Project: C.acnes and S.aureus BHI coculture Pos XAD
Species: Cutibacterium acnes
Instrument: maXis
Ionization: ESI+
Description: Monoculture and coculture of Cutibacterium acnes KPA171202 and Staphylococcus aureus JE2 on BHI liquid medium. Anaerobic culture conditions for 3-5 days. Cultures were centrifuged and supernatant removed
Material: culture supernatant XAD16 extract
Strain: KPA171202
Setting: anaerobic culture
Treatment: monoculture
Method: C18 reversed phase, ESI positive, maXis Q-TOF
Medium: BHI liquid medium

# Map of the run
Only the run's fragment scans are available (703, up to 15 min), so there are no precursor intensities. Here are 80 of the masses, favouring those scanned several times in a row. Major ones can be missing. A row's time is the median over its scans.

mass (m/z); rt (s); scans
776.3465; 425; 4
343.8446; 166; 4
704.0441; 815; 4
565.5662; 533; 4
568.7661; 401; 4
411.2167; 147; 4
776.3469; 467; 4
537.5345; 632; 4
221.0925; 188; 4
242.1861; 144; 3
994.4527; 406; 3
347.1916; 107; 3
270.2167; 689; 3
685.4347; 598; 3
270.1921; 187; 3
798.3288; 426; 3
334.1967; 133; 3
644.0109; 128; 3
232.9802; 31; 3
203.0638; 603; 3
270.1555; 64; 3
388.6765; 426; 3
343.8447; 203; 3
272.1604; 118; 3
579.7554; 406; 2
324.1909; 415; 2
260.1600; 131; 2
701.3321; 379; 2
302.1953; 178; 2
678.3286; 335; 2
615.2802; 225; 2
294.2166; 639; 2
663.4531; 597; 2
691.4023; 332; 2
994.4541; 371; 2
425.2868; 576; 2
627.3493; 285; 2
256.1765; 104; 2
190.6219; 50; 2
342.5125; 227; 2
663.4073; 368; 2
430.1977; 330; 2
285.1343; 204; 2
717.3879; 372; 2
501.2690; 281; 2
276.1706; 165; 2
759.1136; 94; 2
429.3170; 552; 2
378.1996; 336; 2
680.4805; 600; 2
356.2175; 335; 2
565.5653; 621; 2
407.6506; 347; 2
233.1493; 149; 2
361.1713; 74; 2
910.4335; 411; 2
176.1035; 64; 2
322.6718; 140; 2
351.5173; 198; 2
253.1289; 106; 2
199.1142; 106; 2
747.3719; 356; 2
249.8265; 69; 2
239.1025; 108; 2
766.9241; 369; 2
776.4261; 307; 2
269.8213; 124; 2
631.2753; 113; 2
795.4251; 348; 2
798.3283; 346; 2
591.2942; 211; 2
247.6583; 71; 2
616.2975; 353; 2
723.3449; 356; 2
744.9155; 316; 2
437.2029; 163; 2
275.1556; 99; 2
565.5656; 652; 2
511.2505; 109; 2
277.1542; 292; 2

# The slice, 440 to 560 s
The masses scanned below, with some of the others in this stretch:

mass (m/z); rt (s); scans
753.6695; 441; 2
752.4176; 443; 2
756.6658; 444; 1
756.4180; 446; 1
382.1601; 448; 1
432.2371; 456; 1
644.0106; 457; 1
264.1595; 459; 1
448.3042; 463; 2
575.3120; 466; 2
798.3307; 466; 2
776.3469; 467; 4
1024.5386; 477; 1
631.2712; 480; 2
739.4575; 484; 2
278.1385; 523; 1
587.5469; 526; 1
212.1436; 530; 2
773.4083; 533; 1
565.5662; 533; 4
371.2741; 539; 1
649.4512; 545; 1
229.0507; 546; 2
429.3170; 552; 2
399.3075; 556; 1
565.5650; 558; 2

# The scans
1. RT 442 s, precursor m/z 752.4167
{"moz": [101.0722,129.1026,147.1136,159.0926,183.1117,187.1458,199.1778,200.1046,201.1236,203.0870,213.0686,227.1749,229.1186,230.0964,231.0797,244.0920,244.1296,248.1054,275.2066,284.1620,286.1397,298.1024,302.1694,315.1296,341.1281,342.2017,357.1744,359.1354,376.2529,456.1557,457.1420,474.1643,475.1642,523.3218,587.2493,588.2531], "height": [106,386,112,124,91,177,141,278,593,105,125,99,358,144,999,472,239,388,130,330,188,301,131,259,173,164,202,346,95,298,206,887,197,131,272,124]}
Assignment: By mass alone: 129.1026 C6H13N2O+.

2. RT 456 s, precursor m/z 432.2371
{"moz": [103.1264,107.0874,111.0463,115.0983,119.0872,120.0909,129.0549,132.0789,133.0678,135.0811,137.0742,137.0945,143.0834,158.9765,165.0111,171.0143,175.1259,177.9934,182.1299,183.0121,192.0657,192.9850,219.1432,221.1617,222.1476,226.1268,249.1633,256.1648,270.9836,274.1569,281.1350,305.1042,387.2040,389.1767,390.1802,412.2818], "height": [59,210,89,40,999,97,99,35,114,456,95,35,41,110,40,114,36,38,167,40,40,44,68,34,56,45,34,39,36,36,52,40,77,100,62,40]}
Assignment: Composition C24H34NO6+; not identified further. Some main peaks are unassigned, so the spectrum may be mixed.

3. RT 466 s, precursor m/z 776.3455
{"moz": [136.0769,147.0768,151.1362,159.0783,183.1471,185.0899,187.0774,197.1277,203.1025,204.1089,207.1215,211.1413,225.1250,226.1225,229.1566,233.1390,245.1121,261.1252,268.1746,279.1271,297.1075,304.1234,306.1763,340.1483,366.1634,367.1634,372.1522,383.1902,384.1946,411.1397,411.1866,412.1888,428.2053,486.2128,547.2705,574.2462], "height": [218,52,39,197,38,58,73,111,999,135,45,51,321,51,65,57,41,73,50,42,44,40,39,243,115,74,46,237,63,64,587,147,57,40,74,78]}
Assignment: Ion C35H50N7O13+, likely [M+H]+ of C35H49N7O13; structure open. Likely class: Polypeptides.
Candidates for C35H49N7O13 [M+H]+, with the chance of each:
CC(C)CC(NC(=O)C1CCC(=O)N1)C(=O)NC(CC(=O)O)C(=O)NC(C)C(=O)NC(Cc1ccc(O)cc1)C(=O)N1CCCC1C(=O)NC(CO)C(=O)O (in silico) (0.10)
something else (0.90)
Annotated peaks:
m/z 147.0768 C5H11N2O3+
m/z 159.0783 C9H9N3+•
m/z 197.1277 C10H17N2O2+
m/z 204.1089 C6H14N5O3+
m/z 207.1215 C9H19O5+
m/z 225.1250 C14H15N3+•
m/z 226.1225 C15H16NO+
m/z 245.1121 C10H17N2O5+

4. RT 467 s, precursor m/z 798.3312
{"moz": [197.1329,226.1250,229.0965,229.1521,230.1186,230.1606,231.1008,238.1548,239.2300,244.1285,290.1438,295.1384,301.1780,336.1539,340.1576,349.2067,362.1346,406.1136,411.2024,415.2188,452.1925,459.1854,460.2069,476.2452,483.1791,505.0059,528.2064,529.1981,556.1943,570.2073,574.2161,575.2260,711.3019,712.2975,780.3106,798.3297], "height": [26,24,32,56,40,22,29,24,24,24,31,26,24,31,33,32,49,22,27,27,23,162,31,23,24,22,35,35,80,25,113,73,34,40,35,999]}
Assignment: Appears at about the same time as scan 3, and together they fit one molecule, C35H49N7O13, as [M+H]+ there and [M+Na]+ here. The ion is then C35H49N7NaO13+.
Annotated peaks:
m/z 197.1329 C15H17+
m/z 229.0965 C13H13N2O2+
m/z 229.1521 C9H22N2NaO3+
m/z 231.1008 C14H15O3+
m/z 505.0059 C14H8N7NaO13+•
m/z 712.2975 C32H45N6NaO11+•
m/z 780.3106 C35H47N7NaO12+ (H2O lost)
m/z 798.3297 C35H49N7NaO13+ precursor

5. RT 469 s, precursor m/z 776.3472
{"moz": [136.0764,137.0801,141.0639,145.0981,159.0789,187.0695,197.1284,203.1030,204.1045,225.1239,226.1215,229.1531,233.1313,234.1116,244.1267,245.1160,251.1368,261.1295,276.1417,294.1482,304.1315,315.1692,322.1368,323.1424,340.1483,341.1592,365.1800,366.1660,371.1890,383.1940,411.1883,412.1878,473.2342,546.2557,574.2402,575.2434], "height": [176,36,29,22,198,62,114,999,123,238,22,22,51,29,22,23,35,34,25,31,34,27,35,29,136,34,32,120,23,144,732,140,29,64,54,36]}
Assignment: Ion C35H50N7O13+, likely [M+H]+ of C35H49N7O13; structure open. Likely class: Polypeptides. This scan alone may not settle the call.
Annotated peaks:
m/z 197.1284 C10H17N2O2+
m/z 225.1239 C11H17N2O3+
m/z 233.1313 C18H17+
m/z 383.1940 C22H27N2O4+

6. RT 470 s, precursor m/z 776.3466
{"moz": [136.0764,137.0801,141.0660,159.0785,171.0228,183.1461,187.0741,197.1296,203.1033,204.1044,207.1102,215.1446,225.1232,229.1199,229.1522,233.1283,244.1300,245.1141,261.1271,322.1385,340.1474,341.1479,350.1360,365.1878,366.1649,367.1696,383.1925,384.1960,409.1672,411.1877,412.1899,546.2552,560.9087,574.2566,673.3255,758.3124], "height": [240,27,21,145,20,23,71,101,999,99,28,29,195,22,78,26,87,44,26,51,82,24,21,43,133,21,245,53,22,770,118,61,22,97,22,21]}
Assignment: Ion C35H50N7O13+, likely [M+H]+ of C35H49N7O13; structure open. Likely class: Polypeptides.
Candidates for C35H49N7O13 [M+H]+, with the chance of each:
CC(C)CC(NC(=O)C1CCC(=O)N1)C(=O)NC(CC(=O)O)C(=O)NC(C)C(=O)NC(Cc1ccc(O)cc1)C(=O)N1CCCC1C(=O)NC(CO)C(=O)O (in silico) (0.10)
something else (0.90)
Annotated peaks:
m/z 159.0785 C9H9N3+•
m/z 187.0741 C12H11O2+
m/z 225.1232 C11H17N2O3+
m/z 244.1300 C11H14N7+
m/z 245.1141 C11H13N6O+
m/z 365.1878 C27H25O+
m/z 383.1925 C17H27N4O6+

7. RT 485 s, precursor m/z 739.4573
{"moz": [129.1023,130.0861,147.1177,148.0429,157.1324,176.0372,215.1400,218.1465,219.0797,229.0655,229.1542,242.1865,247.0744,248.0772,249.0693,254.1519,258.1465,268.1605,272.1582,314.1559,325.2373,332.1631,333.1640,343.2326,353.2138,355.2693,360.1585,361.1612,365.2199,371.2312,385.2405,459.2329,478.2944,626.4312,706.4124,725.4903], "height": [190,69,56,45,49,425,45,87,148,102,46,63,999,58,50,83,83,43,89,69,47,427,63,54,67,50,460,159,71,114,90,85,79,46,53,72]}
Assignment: By mass alone: 130.0861 C6H12NO2+, 129.1023 C6H13N2O+.

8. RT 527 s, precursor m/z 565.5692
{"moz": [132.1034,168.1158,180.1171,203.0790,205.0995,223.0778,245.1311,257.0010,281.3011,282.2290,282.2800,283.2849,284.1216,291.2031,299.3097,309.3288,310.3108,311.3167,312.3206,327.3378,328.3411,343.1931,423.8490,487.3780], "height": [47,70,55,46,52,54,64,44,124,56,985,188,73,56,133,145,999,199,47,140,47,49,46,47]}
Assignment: [M+H]+ of C36H72N2O2; probably N-[2-(hexadecanoylamino)ethyl]octadecanamide, CCCCCCCCCCCCCCCCCC(=O)NCCNC(=O)CCCCCCCCCCCCCCC or a near isomer.
Annotated peaks:
m/z 282.2800 C18H36NO+
m/z 310.3108 C20H40NO+
m/z 327.3378 C20H43N2O+

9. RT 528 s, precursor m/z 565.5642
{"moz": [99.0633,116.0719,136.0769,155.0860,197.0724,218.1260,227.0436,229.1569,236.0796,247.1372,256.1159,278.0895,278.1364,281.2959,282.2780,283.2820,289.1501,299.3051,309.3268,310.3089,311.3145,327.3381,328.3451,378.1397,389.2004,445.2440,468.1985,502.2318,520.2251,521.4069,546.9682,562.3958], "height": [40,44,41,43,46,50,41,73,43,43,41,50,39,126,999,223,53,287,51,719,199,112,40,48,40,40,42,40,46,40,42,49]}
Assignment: Tentatively N-[2-(hexadecanoylamino)ethyl]octadecanamide, CCCCCCCCCCCCCCCCCC(=O)NCCNC(=O)CCCCCCCCCCCCCCC or a related isomer (C36H72N2O2, [M+H]+). Likely class: Fatty Acyls.
Candidates for C36H72N2O2 [M+H]+, with the chance of each:
N-[2-(hexadecanoylamino)ethyl]octadecanamide, CCCCCCCCCCCCCCCCCC(=O)NCCNC(=O)CCCCCCCCCCCCCCC (0.45)
something else (0.55)
Annotated peaks:
m/z 281.2959 C18H37N2+
m/z 282.2780 C18H36NO+
m/z 299.3051 C18H39N2O+
m/z 309.3268 C20H41N2+
m/z 310.3089 C20H40NO+

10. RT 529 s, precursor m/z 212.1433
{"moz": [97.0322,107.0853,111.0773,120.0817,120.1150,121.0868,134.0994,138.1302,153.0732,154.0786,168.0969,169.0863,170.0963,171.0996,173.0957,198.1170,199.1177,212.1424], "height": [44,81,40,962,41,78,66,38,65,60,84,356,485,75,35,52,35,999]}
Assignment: Composition C15H18N+; not identified further. This scan alone may not settle the call.

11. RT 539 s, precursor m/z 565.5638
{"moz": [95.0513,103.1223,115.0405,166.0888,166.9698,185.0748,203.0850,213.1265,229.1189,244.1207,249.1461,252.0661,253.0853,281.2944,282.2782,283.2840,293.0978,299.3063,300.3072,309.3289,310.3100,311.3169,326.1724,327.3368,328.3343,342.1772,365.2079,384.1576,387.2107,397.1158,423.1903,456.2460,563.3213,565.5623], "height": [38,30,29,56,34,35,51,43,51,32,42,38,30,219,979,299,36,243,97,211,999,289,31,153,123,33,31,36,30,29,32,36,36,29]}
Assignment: [M+H]+ of C36H72N2O2; probably N-[2-(hexadecanoylamino)ethyl]octadecanamide, CCCCCCCCCCCCCCCCCC(=O)NCCNC(=O)CCCCCCCCCCCCCCC or a near isomer.
Annotated peaks:
m/z 281.2944 C18H37N2+
m/z 282.2782 C18H36NO+
m/z 299.3063 C18H39N2O+
m/z 310.3100 C20H40NO+
m/z 327.3368 C20H43N2O+
m/z 565.5623 C36H73N2O2+ precursor

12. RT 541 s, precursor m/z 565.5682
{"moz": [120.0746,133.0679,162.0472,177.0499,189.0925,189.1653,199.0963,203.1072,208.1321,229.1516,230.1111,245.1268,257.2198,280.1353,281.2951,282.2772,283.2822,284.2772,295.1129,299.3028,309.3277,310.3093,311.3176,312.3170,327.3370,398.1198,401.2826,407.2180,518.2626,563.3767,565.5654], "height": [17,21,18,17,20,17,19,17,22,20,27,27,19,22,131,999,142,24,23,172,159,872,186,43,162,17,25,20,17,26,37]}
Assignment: [M+H]+ of C36H72N2O2; probably N-[2-(hexadecanoylamino)ethyl]octadecanamide, CCCCCCCCCCCCCCCCCC(=O)NCCNC(=O)CCCCCCCCCCCCCCC or a near isomer. Likely class: Fatty Acyls.
Annotated peaks:
m/z 281.2951 C18H37N2+
m/z 282.2772 C18H36NO+
m/z 299.3028 C18H39N2O+
m/z 310.3093 C20H40NO+
m/z 327.3370 C20H43N2O+
m/z 565.5654 C36H73N2O2+ precursor

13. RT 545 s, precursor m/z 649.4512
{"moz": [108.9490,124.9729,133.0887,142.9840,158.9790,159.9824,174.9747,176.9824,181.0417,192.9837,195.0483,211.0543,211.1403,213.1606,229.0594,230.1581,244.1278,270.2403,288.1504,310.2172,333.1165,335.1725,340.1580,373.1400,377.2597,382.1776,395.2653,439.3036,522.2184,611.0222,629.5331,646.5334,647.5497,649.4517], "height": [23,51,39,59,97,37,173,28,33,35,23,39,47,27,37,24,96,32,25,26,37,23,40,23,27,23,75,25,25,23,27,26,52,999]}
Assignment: Ion formula probably C32H66NaO11+. Another ion of the same compound would help confirm this.

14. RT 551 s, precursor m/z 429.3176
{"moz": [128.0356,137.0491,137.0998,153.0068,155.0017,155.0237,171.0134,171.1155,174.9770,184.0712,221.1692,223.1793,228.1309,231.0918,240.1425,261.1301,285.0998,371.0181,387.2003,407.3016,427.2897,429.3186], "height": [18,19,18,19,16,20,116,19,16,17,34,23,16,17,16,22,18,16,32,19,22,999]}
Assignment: Ion formula probably C22H46NaO6+. Another ion of the same compound would help confirm this.

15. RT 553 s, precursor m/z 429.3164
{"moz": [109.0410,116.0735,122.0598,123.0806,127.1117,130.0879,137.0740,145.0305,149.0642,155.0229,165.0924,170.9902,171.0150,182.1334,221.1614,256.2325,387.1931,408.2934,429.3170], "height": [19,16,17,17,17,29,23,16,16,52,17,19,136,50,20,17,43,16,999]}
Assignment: Ion formula probably C22H46NaO6+. Another ion of the same compound would help confirm this.

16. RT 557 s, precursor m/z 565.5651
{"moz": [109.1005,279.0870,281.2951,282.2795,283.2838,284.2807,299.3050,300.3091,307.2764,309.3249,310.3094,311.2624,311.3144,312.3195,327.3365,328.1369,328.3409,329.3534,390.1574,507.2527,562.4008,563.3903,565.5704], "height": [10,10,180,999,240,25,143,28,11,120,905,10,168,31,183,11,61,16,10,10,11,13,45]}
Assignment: [M+H]+ of C36H72N2O2; probably N-[2-(hexadecanoylamino)ethyl]octadecanamide, CCCCCCCCCCCCCCCCCC(=O)NCCNC(=O)CCCCCCCCCCCCCCC or a near isomer. Likely class: Fatty Acyls.
Annotated peaks:
m/z 281.2951 C18H37N2+
m/z 282.2795 C18H36NO+
m/z 299.3050 C18H39N2O+
m/z 309.3249 C20H41N2+
m/z 310.3094 C20H40NO+
m/z 327.3365 C20H43N2O+
m/z 565.5704 C36H73N2O2+ precursor

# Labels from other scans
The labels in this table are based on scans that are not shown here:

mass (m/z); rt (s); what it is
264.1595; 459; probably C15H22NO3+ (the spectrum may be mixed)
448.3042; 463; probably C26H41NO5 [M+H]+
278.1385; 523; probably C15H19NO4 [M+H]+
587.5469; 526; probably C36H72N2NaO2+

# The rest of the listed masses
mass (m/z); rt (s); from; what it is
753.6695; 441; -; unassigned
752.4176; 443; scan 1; unassigned
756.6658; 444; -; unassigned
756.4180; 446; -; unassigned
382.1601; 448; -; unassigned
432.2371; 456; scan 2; probably C24H34NO6+ (the spectrum may be mixed)
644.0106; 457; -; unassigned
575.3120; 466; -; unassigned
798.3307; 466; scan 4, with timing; probably [M+Na]+ of the molecule that gives 776.3469 (C35H49N7O13)
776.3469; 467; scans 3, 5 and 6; probably C35H49N7O13 [M+H]+
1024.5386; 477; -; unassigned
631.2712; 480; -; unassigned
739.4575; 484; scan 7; unassigned
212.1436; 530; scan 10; probably C15H18N+
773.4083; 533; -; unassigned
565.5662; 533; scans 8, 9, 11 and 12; likely N-[2-(hexadecanoylamino)ethyl]octadecanamide or an isomer, C36H72N2O2 [M+H]+, usually a lab contaminant
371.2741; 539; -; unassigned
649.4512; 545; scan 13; tentatively C32H66NaO11+
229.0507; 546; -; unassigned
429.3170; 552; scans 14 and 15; tentatively C22H46NaO6+
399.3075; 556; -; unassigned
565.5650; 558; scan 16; likely N-[2-(hexadecanoylamino)ethyl]octadecanamide or an isomer, C36H72N2O2 [M+H]+, usually a lab contaminant

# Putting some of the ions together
- At 467 s, 2 masses probably come from one molecule, C35H49N7O13: 776.3469 [M+H]+ and 798.3307 [M+Na]+.